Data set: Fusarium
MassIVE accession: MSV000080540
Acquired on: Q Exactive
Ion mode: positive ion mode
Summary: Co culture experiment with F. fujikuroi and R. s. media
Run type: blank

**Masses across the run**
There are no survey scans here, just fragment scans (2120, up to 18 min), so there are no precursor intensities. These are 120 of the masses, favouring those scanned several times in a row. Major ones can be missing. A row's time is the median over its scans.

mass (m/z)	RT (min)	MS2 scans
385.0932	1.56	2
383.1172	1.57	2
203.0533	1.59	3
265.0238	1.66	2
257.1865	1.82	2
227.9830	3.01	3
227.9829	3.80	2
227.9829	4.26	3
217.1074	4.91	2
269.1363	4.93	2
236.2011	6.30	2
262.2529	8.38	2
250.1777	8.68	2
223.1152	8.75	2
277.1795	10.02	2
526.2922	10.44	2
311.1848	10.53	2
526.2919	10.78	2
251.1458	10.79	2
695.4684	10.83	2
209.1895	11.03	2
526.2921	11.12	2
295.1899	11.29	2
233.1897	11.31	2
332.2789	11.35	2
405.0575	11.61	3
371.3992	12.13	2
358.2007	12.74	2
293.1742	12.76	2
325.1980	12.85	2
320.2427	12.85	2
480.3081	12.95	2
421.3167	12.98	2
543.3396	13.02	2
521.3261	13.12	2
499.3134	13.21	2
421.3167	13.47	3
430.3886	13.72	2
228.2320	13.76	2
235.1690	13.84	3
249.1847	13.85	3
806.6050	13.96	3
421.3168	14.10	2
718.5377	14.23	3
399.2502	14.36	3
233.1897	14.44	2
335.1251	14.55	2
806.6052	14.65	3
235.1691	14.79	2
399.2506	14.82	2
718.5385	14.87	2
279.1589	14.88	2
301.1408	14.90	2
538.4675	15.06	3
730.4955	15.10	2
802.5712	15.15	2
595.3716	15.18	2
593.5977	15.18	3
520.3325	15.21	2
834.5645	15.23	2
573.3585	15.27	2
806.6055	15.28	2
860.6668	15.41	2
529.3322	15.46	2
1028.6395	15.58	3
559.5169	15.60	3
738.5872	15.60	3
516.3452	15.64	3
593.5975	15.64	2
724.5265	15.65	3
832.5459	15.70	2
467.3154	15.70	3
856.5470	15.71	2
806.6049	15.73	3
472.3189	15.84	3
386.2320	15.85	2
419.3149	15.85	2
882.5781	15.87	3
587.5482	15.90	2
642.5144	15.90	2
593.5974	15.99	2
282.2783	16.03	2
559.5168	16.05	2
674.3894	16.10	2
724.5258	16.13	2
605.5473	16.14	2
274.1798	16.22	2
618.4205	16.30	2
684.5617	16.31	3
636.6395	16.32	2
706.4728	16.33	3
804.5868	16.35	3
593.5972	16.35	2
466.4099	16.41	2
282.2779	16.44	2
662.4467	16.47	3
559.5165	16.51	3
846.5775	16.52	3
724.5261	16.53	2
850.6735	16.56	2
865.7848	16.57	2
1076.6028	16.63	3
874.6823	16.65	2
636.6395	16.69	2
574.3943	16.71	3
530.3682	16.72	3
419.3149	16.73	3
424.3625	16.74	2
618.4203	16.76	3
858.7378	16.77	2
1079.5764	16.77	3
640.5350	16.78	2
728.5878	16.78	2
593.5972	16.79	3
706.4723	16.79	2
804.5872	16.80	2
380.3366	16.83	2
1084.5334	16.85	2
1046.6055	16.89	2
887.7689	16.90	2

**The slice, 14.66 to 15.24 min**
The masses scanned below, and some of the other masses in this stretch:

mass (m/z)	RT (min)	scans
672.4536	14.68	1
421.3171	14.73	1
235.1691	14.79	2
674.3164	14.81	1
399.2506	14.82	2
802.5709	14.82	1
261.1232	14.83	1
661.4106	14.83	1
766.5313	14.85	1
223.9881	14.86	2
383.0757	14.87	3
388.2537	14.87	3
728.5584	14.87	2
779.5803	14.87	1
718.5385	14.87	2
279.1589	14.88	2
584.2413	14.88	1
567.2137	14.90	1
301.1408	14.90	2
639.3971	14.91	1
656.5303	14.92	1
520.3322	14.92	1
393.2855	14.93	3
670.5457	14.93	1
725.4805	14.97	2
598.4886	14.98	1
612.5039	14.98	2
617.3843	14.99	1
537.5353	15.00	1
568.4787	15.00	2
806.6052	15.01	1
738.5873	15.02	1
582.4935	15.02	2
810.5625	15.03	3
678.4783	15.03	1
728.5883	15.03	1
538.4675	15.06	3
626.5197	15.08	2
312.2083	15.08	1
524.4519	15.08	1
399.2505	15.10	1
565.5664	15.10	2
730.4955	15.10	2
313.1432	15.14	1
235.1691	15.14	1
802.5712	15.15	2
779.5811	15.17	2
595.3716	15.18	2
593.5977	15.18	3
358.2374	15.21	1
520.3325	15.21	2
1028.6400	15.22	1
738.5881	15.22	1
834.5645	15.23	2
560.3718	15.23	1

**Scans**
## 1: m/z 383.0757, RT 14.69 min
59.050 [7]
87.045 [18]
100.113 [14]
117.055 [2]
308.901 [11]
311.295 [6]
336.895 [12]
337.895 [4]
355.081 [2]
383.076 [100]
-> Small ions: 117.055 C5H9O3+, 100.113 C6H14N+, 87.045 C4H7O2+, 59.050 C3H7O+.

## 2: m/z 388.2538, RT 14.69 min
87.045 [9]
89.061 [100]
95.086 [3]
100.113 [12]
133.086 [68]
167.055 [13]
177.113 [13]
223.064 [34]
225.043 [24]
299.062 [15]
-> Tentatively Octaethylene glycol, OCCOCCOCCOCCOCCOCCOCCOCCO (C16H34O9, [M+NH4]+).
Peak formulas, by exact mass:
- 177.113 C8H17O4+
- 167.055 C5H11O6+
- 133.086 C6H13O3+
- 89.061 C4H9O2+
- 87.045 C4H7O2+
Structure candidates for C16H34O9 [M+NH4]+, most likely first:
- 0.58 Octaethylene glycol, OCCOCCOCCOCCOCCOCCOCCOCCO
- 0.42 other

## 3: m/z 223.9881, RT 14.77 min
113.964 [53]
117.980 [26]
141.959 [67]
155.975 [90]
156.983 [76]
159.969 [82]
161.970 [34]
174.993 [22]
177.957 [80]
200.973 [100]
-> Reads as inorganic or metal-containing ion.

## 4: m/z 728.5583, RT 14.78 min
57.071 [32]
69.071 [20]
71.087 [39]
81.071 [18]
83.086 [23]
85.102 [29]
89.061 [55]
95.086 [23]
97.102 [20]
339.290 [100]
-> Probably PE O-36:3, C41H78NO7P, as [M+H]+.
Peak formulas, by exact mass:
- 339.290 C21H39O3+
- 97.102 C7H13+
- 95.086 C7H11+
- 85.102 C6H13+
- 83.086 C6H11+
- 81.071 C6H9+
- 71.087 C5H11+
- 69.071 C5H9+
- 57.071 C4H9+

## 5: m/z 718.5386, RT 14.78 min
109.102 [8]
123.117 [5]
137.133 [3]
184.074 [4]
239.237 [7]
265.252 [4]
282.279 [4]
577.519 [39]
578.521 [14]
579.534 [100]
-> [M+H]+ of PE 34:1, C39H76NO8P (rule-based lipid annotation).
Peak formulas, by exact mass:
- 579.534 C37H71O4+
- 577.519 C37H69O4+
- 282.279 C18H36NO+
- 239.237 C16H31O+
- 123.117 C9H15+
- 109.102 C8H13+

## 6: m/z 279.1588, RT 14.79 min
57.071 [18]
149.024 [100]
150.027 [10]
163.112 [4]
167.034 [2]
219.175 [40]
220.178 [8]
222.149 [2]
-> C16H23O4+; most likely C16H22O4 as [M+H]+. No structure assigned. Class: Benzene and substituted derivatives.
Peak formulas, by exact mass:
- 149.024 C8H5O3+
- 57.071 C4H9+
Structure candidates for C16H22O4 [M+H]+, most likely first:
- 0.37 Diisobutyl phthalate, CC(C)COC(=O)c1ccccc1C(=O)OCC(C)C
- 0.12 Dibutyl phthalate, CCCCOC(=O)c1ccccc1C(=O)OCCCC
- 0.04 Octyl hydrogen phthalate, CCCCCCCCOC(=O)c1ccccc1C(=O)O
- 0.47 other

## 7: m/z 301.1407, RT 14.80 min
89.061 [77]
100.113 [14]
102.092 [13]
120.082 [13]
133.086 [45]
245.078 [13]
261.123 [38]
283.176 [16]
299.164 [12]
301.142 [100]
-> Elutes with scan 6, and the two masses fit one molecule, C16H22O4, as [M+H]+ there and [M+Na]+ here. Going by this scan only: Small ions: 133.086 C6H13O3+, 120.082 C8H10N+, 102.092 C5H12NO+, 100.113 C6H14N+, 89.061 C4H9O2+.

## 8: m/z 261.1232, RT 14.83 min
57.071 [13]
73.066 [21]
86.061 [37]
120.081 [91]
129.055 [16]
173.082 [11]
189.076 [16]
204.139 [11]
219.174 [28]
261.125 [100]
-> Tentatively cyclo(Phe-4-Hyp), O=C1C(Cc2ccccc2)N=C(O)C2CC(O)CN12 or a related isomer (C14H16N2O3, [M+H]+). Class: Carboxylic acids and derivatives.
Peak formulas, by exact mass:
- 261.125 C14H17N2O3+ precursor
- 129.055 C6H9O3+
- 120.081 C8H10N+
- 86.061 C4H8NO+
- 73.066 C4H9O+
- 57.071 C4H9+
Structure candidates for C14H16N2O3 [M+H]+, most likely first:
- 0.17 cyclo(Phe-4-Hyp), O=C1C(Cc2ccccc2)N=C(O)C2CC(O)CN12
- 0.07 cyclo(-L-Phe-D-6-Hyp), O=C1C(Cc2ccccc2)N=C(O)C2(O)CCCN12
- 0.76 other

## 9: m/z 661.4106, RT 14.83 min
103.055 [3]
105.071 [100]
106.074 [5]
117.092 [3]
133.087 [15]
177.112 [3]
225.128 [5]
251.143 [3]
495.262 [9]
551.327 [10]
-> Small ions: 133.087 C6H13O3+, 105.071 C8H9+.

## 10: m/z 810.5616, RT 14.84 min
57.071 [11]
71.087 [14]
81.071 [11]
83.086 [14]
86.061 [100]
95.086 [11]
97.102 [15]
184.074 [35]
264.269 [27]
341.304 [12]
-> Small ions: 97.102 C7H13+, 95.086 C7H11+, 86.061 C4H8NO+, 83.086 C6H11+, 81.071 C6H9+, 71.087 C5H11+.

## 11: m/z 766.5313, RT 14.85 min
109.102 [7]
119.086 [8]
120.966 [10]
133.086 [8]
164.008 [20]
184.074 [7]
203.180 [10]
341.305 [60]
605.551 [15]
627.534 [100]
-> The ion is C39H76NO13+. This scan alone may not settle the call.

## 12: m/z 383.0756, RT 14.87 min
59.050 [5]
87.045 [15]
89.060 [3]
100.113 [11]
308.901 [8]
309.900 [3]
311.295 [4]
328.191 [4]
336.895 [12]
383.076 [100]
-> Small ions: 100.113 C6H14N+, 89.060 C4H9O2+, 87.045 C4H7O2+, 59.050 C3H7O+.

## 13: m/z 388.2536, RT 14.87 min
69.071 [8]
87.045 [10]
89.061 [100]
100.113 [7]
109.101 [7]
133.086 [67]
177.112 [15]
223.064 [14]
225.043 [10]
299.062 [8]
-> Likely Octaethylene glycol, OCCOCCOCCOCCOCCOCCOCCOCCO (C16H34O9, [M+NH4]+). Class: Organooxygen compounds.
Peak formulas, by exact mass:
- 133.086 C6H13O3+ (piece *CCOCCOCCO)
- 109.101 C8H13+
- 89.061 C4H9O2+ (piece *CCOCCO)
- 87.045 C4H7O2+
- 69.071 C5H9+
Structure candidates for C16H34O9 [M+NH4]+, most likely first:
- 0.73 Octaethylene glycol, OCCOCCOCCOCCOCCOCCOCCOCCO
- 0.27 other

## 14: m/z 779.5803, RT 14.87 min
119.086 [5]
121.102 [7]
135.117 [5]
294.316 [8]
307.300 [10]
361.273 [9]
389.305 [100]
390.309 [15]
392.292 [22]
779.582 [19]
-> Small ions: 135.117 C10H15+, 121.102 C9H13+, 119.086 C9H11+.

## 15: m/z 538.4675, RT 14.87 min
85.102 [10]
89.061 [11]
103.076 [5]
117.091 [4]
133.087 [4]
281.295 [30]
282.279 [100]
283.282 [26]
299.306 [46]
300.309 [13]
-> The ion is C29H64NO7+. This scan alone may not settle the call.

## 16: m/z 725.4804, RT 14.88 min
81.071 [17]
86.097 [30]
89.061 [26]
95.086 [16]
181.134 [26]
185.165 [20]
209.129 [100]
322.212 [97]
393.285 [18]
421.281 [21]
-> Small ions: 95.086 C7H11+, 89.061 C4H9O2+, 86.097 C5H12N+, 81.071 C6H9+.

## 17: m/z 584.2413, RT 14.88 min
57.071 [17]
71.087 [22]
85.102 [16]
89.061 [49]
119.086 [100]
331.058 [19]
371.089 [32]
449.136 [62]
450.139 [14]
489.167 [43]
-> Small ions: 119.086 C9H11+, 89.061 C4H9O2+, 85.102 C6H13+, 71.087 C5H11+.

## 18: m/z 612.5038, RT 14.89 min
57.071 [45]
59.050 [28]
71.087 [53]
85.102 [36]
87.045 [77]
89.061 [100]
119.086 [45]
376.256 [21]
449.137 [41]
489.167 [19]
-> Tentatively CCCCCCCCCCCCCCCCOCCOCCOCCOCCOCCOCCOCCOCCO or a related isomer (C32H66O9, [M+NH4]+). Class: Organooxygen compounds.
Peak formulas, by exact mass:
- 119.086 C9H11+
- 87.045 C4H7O2+
- 85.102 C6H13+
- 71.087 C5H11+
- 59.050 C3H7O+
- 57.071 C4H9+
Structure candidates for C32H66O9 [M+NH4]+, most likely first:
- 0.24 CCCCCCCCCCCCCCCCOCCOCCOCCOCCOCCOCCOCCOCCO
- 0.08 CCCCCCCCCCCCCCOCC(C)OCC(C)OCCOCCOCCOCCOCCOCCO
- 0.03 CCCCCCCCCCCCCCCOCC(C)OCCOCCOCCOCCOCCOCCOCCO
- 0.65 other

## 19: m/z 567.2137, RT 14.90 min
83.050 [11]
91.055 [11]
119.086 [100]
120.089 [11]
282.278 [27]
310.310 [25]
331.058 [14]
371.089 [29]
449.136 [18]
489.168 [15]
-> Neutral losses: C6H6 to 489.168. Small ions: 119.086 C9H11+, 91.055 C7H7+, 83.050 C5H7O+.

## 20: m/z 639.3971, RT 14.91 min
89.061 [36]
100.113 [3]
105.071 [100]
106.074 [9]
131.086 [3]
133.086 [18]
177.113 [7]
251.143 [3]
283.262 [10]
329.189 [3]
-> Small ions: 133.086 C6H13O3+, 105.071 C8H9+, 89.061 C4H9O2+.

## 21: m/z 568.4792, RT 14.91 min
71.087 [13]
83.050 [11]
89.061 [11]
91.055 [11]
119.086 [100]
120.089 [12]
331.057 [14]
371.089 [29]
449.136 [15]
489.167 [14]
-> C30H66NO8+; most likely C30H62O8 as [M+NH4]+. No structure assigned. This scan alone may not settle the call.
Peak formulas, by exact mass:
- 119.086 C9H11+
- 91.055 C7H7+
- 83.050 C5H7O+
- 71.087 C5H11+
Structure candidates for C30H62O8 [M+NH4]+, most likely first:
- 0.27 CCCCCCCCCCCCCCCCOCCOCCOCCOCCOCCOCCOCCO
- 0.04 CCCCCCCCOCCOCCOCCOCCOCCOCCOCCOCCCCCCCC
- 0.69 other

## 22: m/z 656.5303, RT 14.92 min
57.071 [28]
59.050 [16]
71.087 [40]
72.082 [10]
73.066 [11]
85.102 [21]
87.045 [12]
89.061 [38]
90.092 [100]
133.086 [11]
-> The ion is C34H74NO10+. Class: Organooxygen compounds.
Peak formulas, by exact mass:
- 87.045 C4H7O2+
- 85.102 C6H13+
- 73.066 C4H9O+
- 71.087 C5H11+
- 59.050 C3H7O+
- 57.071 C4H9+

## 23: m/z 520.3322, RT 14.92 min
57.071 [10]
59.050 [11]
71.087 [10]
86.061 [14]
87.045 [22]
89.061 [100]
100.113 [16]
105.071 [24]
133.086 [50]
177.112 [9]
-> The ion is C22H50NO12+. Class: Organooxygen compounds.
Peak formulas, by exact mass:
- 177.112 C8H17O4+
- 133.086 C6H13O3+
- 105.071 C8H9+
- 89.061 C4H9O2+
- 87.045 C4H7O2+
- 71.087 C5H11+
- 59.050 C3H7O+
- 57.071 C4H9+

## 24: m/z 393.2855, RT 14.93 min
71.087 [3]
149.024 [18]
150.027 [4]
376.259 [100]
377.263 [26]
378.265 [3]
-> Tentative composition C21H37N4O3+.
Peak formulas, by exact mass:
- 376.259 C21H34N3O3+ (NH3 lost)
- 149.024 C8H5O3+
Structure candidates for C21H33N3O3 [M+NH4]+, most likely first:
- 0.25 CC(C)(C)C(=O)Nc1cc(NC(=O)C(C)(C)C)cc(NC(=O)C(C)(C)C)c1
- 0.75 other

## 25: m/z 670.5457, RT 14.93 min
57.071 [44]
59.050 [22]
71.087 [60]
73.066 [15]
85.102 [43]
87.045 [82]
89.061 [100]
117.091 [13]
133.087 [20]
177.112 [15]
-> C35H76NO10+; most likely C35H72O10 as [M+NH4]+. No structure assigned. Class: Organooxygen compounds.
Peak formulas, by exact mass:
- 117.091 C6H13O2+
- 87.045 C4H7O2+
- 85.102 C6H13+
- 73.066 C4H9O+
- 71.087 C5H11+
- 59.050 C3H7O+
- 57.071 C4H9+
Structure candidates for C35H72O10 [M+NH4]+, most likely first:
- 0.07 CCCCCCCCCCCCOCC(C)OCC(C)OCC(C)OCC(C)OCC(C)OCCOCCOCCOCCO
- 0.07 CCCCCCCCCCCCOCCOCCOCCOCCOCCOCCOCCOCCOCCOCCCCC
- 0.05 CCCCCCCCCCCCOCCOCCOCCOCCOC(C)COC(C)COC(C)COC(C)COC(C)CO
- 0.05 CCCCCCCCCCCCOCCOCCOCCOCCOCCOCCOCCOCCOCCOCC(C)CC
- 0.76 other

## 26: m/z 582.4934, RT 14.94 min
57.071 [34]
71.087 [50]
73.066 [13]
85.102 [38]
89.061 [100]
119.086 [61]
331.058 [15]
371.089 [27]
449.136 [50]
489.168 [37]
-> Tentatively CCCCCCCCCCCCCCCCCOCCOCCOCCOCCOCCOCCOCCO or a related isomer (C31H64O8, [M+NH4]+). Class: Organooxygen compounds.
Peak formulas, by exact mass:
- 119.086 C9H11+
- 85.102 C6H13+
- 73.066 C4H9O+
- 71.087 C5H11+
- 57.071 C4H9+
Structure candidates for C31H64O8 [M+NH4]+, most likely first:
- 0.18 CCCCCCCCCCCCCCCCCOCCOCCOCCOCCOCCOCCOCCO
- 0.08 CCCCCCCCCCCCCCOCC(C)OCC(C)OCC(C)OCCOCCOCCOCCO
- 0.07 CCCCCCCCCCCCCCCOCC(C)OCC(C)OCCOCCOCCOCCOCCO
- 0.67 other

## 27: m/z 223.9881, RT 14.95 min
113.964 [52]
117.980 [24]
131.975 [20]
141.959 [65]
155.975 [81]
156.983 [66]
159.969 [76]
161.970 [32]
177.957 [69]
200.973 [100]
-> Reads as inorganic or metal-containing ion.

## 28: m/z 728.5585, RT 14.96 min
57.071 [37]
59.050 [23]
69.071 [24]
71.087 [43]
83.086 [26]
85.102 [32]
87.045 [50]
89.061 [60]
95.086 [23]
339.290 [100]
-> Probably PE O-36:3, C41H78NO7P, as [M+H]+.
Peak formulas, by exact mass:
- 339.290 C21H39O3+
- 95.086 C7H11+
- 87.045 C4H7O2+
- 85.102 C6H13+
- 83.086 C6H11+
- 71.087 C5H11+
- 69.071 C5H9+
- 59.050 C3H7O+
- 57.071 C4H9+

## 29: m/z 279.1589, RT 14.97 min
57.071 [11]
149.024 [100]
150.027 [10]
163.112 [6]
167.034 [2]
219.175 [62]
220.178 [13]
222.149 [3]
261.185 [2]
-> Tentatively Diisobutyl phthalate, CC(C)COC(=O)c1ccccc1C(=O)OCC(C)C or a related isomer (C16H22O4, [M+H]+). Class: Benzene and substituted derivatives.
Peak formulas, by exact mass:
- 163.112 C11H15O+
- 149.024 C8H5O3+
- 57.071 C4H9+

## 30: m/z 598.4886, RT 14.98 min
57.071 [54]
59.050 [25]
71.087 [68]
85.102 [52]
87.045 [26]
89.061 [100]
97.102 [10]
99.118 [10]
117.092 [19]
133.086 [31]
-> C31H68NO9+; most likely C31H64O9 as [M+NH4]+. No structure assigned. Class: Organooxygen compounds.
Peak formulas, by exact mass:
- 117.092 C6H13O2+
- 99.118 C7H15+
- 97.102 C7H13+
- 87.045 C4H7O2+
- 85.102 C6H13+
- 71.087 C5H11+
- 59.050 C3H7O+
- 57.071 C4H9+
Structure candidates for C31H64O9 [M+NH4]+, most likely first:
- 0.20 CCCCCCCCCCCCOCC(C)OCC(C)OCC(C)OCCOCCOCCOCCOCCO
- 0.12 CCCCCCCCCCCCCCCOCCOCCOCCOCCOCCOCCOCCOCCO
- 0.06 CCCCCCCCCCCCCOCC(C)OCC(C)OCCOCCOCCOCCOCCOCCO
- 0.62 other

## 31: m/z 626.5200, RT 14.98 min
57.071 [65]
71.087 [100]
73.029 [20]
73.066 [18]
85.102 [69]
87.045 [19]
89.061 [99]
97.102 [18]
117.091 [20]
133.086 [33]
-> C33H72NO9+; most likely C33H68O9 as [M+NH4]+. No structure assigned. Class: Organooxygen compounds.
Peak formulas, by exact mass:
- 117.091 C6H13O2+
- 97.102 C7H13+
- 87.045 C4H7O2+
- 85.102 C6H13+
- 73.066 C4H9O+
- 73.029 C3H5O2+
- 71.087 C5H11+
- 57.071 C4H9+
Structure candidates for C33H68O9 [M+NH4]+, most likely first:
- 0.18 CCCCCCCCCCCCCCCCCOCCOCCOCCOCCOCCOCCOCCOCCO
- 0.09 CCCCCCCCCCCCCCCOCC(C)OCC(C)OCCOCCOCCOCCOCCOCCO
- 0.06 CCCCCCCCCCCCOCC(C)OCC(C)OCC(C)OCC(C)OCC(C)OCCOCCOCCO
- 0.67 other

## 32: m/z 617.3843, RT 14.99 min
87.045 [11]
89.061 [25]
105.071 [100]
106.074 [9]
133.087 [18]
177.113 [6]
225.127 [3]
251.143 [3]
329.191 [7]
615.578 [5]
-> Small ions: 133.087 C6H13O3+, 105.071 C8H9+, 89.061 C4H9O2+, 87.045 C4H7O2+.

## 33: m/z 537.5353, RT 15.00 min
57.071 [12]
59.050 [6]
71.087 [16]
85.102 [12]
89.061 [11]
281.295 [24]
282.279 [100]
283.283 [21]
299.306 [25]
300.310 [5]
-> Tentatively N-[2-(hexadecanoylamino)ethyl]hexadecanamide, CCCCCCCCCCCCCCCC(=O)NCCNC(=O)CCCCCCCCCCCCCCC or a related isomer (C34H68N2O2, [M+H]+). Class: Fatty Acyls.
Peak formulas, by exact mass:
- 299.306 C18H39N2O+
- 282.279 C18H36NO+
- 281.295 C18H37N2+
- 85.102 C6H13+
- 71.087 C5H11+
- 59.050 C3H7O+
- 57.071 C4H9+

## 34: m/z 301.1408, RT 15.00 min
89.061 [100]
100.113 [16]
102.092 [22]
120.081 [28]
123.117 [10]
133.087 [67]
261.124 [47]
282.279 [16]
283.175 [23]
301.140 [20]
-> Elutes with scan 29, and the two masses fit one molecule, C16H22O4, as [M+H]+ there and [M+Na]+ here. From this scan alone: Small ions: 133.087 C6H13O3+, 123.117 C9H15+, 120.081 C8H10N+, 102.092 C5H12NO+, 100.113 C6H14N+, 89.061 C4H9O2+.

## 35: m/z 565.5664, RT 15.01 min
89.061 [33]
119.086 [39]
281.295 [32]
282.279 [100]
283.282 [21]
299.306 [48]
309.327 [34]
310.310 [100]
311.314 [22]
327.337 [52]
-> Likely N-[2-(hexadecanoylamino)ethyl]octadecanamide, CCCCCCCCCCCCCCCCCC(=O)NCCNC(=O)CCCCCCCCCCCCCCC or a close isomer (C36H72N2O2, [M+H]+).
Peak formulas, by exact mass:
- 327.337 C20H43N2O+
- 310.310 C20H40NO+
- 309.327 C20H41N2+
- 299.306 C18H39N2O+
- 282.279 C18H36NO+
- 281.295 C18H37N2+
- 119.086 C9H11+

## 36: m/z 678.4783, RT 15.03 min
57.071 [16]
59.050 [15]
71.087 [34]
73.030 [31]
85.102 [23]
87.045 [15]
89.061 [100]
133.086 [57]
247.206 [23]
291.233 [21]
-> C35H68NO11+; most likely C35H64O11 as [M+NH4]+. No structure assigned. Class: Phenol ethers.
Peak formulas, by exact mass:
- 291.233 C19H31O2+
- 247.206 C17H27O+
- 133.086 C6H13O3+
- 89.061 C4H9O2+
- 87.045 C4H7O2+
- 85.102 C6H13+
- 73.030 C3H5O2+
- 71.087 C5H11+
- 59.050 C3H7O+
- 57.071 C4H9+
Structure candidates for C35H64O11 [M+NH4]+, most likely first:
- 0.29 CCCCCCCCCc1ccc(OCCOCCOCCOCCOCCOCCOCCOCCOCCOCCO)cc1
- 0.14 CCCCCCC(C)(C)c1ccc(OCCOCCOCCOCCOCCOCCOCCOCCOCCOCCO)cc1
- 0.06 CC(C)C(C)CC(C)(C)c1ccc(OCCOCCOCCOCCOCCOCCOCCOCCOCCOCCO)cc1
- 0.03 CC(C)CCCCCCc1ccc(OCCOCCOCCOCCOCCOCCOCCOCCOCCOCCO)cc1
- 0.48 other

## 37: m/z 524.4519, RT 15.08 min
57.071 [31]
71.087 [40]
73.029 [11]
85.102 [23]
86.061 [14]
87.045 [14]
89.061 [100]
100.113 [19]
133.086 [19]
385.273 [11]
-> C28H62NO7+; most likely C28H58O7 as [M+NH4]+. No structure assigned. Class: Organooxygen compounds.
Peak formulas, by exact mass:
- 87.045 C4H7O2+
- 85.102 C6H13+
- 73.029 C3H5O2+
- 71.087 C5H11+
Structure candidates for C28H58O7 [M+NH4]+, most likely first:
- 0.16 CCCCCCCCCCCCOCC(C)OCC(C)OCC(C)OCC(C)OCCOCCO
- 0.84 other

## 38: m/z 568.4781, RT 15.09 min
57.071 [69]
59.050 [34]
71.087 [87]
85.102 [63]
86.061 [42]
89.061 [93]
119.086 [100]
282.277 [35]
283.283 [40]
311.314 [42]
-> Tentative composition C30H66NO8+.
Peak formulas, by exact mass:
- 119.086 C9H11+
- 85.102 C6H13+
- 71.087 C5H11+
- 59.050 C3H7O+
- 57.071 C4H9+

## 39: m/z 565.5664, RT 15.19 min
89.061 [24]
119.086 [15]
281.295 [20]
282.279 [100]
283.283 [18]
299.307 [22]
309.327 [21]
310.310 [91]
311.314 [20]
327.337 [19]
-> Likely N-[2-(hexadecanoylamino)ethyl]octadecanamide, CCCCCCCCCCCCCCCCCC(=O)NCCNC(=O)CCCCCCCCCCCCCCC or a close isomer (C36H72N2O2, [M+H]+).
Peak formulas, by exact mass:
- 327.337 C20H43N2O+
- 310.310 C20H40NO+
- 309.327 C20H41N2+
- 299.307 C18H39N2O+
- 282.279 C18H36NO+
- 281.295 C18H37N2+
- 119.086 C9H11+

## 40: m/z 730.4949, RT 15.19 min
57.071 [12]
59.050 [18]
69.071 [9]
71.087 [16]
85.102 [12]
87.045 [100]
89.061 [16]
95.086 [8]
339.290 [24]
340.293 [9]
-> Small ions: 95.086 C7H11+, 89.061 C4H9O2+, 87.045 C4H7O2+, 85.102 C6H13+, 71.087 C5H11+, 69.071 C5H9+. Tentative formulas, best first: C35H72NO14+, score 0.30.

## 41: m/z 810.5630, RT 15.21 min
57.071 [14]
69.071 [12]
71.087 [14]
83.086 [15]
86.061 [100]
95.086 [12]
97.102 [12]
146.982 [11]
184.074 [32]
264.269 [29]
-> Tentative composition C45H81NO9P+. Another ion of the same compound would help confirm this.
Peak formulas, by exact mass:
- 264.269 C18H34N+
- 184.074 C5H15NO4P+
- 97.102 C7H13+
- 95.086 C7H11+
- 86.061 C4H8NO+
- 83.086 C6H11+
- 71.087 C5H11+
- 69.071 C5H9+
- 57.071 C4H9+

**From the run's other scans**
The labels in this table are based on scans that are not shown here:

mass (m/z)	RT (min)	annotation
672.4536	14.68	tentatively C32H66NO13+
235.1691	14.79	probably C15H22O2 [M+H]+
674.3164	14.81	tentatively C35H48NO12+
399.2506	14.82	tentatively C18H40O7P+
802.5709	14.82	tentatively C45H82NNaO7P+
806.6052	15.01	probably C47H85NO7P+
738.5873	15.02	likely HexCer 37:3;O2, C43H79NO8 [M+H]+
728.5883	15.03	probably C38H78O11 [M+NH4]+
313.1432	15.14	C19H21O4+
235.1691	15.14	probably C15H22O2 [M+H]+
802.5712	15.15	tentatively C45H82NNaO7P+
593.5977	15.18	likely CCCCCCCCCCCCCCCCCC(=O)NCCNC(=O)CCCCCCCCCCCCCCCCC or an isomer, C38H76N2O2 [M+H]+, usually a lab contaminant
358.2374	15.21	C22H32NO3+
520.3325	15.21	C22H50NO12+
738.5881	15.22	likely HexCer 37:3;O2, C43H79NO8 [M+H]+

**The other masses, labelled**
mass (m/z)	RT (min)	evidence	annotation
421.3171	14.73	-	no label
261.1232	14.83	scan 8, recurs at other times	tentatively cyclo(Phe-4-Hyp) or an isomer, C14H16N2O3 [M+H]+ (perhaps background, or a peak's tail)
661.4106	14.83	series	likely a PEG-type polymer or detergent, one of a series 44.026 Da apart in neutral mass
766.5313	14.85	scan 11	probably C39H76NO13+
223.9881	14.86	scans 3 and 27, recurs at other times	probably an inorganic or metal-containing ion (perhaps background, or a peak's tail)
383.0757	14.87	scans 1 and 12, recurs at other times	no label (perhaps background, or a peak's tail)
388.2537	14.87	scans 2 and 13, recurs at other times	likely Octaethylene glycol, C16H34O9 [M+NH4]+, usually a lab contaminant (perhaps background, or a peak's tail)
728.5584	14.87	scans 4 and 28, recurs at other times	likely PE O-36:3, C41H78NO7P [M+H]+ (perhaps background, or a peak's tail)
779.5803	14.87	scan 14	no label
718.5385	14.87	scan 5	PE 34:1, C39H76NO8P [M+H]+
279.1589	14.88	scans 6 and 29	tentatively Diisobutyl phthalate or an isomer, C16H22O4 [M+H]+, usually a lab contaminant
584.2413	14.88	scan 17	no label
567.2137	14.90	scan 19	no label
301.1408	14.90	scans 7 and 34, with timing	probably [M+Na]+ of the molecule that gives 279.1589 (tentatively Diisobutyl phthalate or an isomer), usually a lab contaminant
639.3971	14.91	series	likely a PEG-type polymer or detergent, one of a series 44.026 Da apart in neutral mass
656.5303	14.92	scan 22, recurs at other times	C34H74NO10+ (perhaps background, or a peak's tail)
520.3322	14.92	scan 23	C22H50NO12+
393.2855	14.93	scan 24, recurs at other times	tentatively C21H37N4O3+ (perhaps background, or a peak's tail)
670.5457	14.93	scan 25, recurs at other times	probably C35H72O10 [M+NH4]+ (perhaps background, or a peak's tail)
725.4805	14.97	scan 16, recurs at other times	no label (perhaps background, or a peak's tail)
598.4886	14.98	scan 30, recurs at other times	probably C31H64O9 [M+NH4]+ (perhaps background, or a peak's tail)
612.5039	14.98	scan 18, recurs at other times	tentatively CCCCCCCCCCCCCCCCOCCOCCOCCOCCOCCOCCOCCOCCO or an isomer, C32H66O9 [M+NH4]+, usually a lab contaminant (perhaps background, or a peak's tail)
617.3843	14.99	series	likely a PEG-type polymer or detergent, one of a series 44.026 Da apart in neutral mass
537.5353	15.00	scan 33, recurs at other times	tentatively N-[2-(hexadecanoylamino)ethyl]hexadecanamide or an isomer, C34H68N2O2 [M+H]+, usually a lab contaminant (perhaps background, or a peak's tail)
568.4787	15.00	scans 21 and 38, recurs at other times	probably C30H62O8 [M+NH4]+ (perhaps background, or a peak's tail)
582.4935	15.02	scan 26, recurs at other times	tentatively CCCCCCCCCCCCCCCCCOCCOCCOCCOCCOCCOCCOCCO or an isomer, C31H64O8 [M+NH4]+, usually a lab contaminant (perhaps background, or a peak's tail)
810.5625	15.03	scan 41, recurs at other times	tentatively C45H81NO9P+ (perhaps background, or a peak's tail)
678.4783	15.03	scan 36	probably C35H64O11 [M+NH4]+
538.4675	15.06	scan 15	probably C29H64NO7+
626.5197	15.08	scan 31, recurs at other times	probably C33H68O9 [M+NH4]+ (perhaps background, or a peak's tail)
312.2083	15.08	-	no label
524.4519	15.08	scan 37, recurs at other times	probably C28H58O7 [M+NH4]+ (perhaps background, or a peak's tail)
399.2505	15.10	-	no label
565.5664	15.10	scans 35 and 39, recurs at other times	likely N-[2-(hexadecanoylamino)ethyl]octadecanamide or an isomer, C36H72N2O2 [M+H]+, usually a lab contaminant (perhaps background, or a peak's tail)
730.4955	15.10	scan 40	no label
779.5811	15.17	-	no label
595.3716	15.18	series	likely a PEG-type polymer or detergent, one of a series 44.026 Da apart in neutral mass
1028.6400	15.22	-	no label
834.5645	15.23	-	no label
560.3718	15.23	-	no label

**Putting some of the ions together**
- At 14.88 min, 2 masses probably come from one molecule, tentatively Diisobutyl phthalate or an isomer (C16H22O4), usually a lab contaminant: 279.1589 [M+H]+ and 301.1408 [M+Na]+.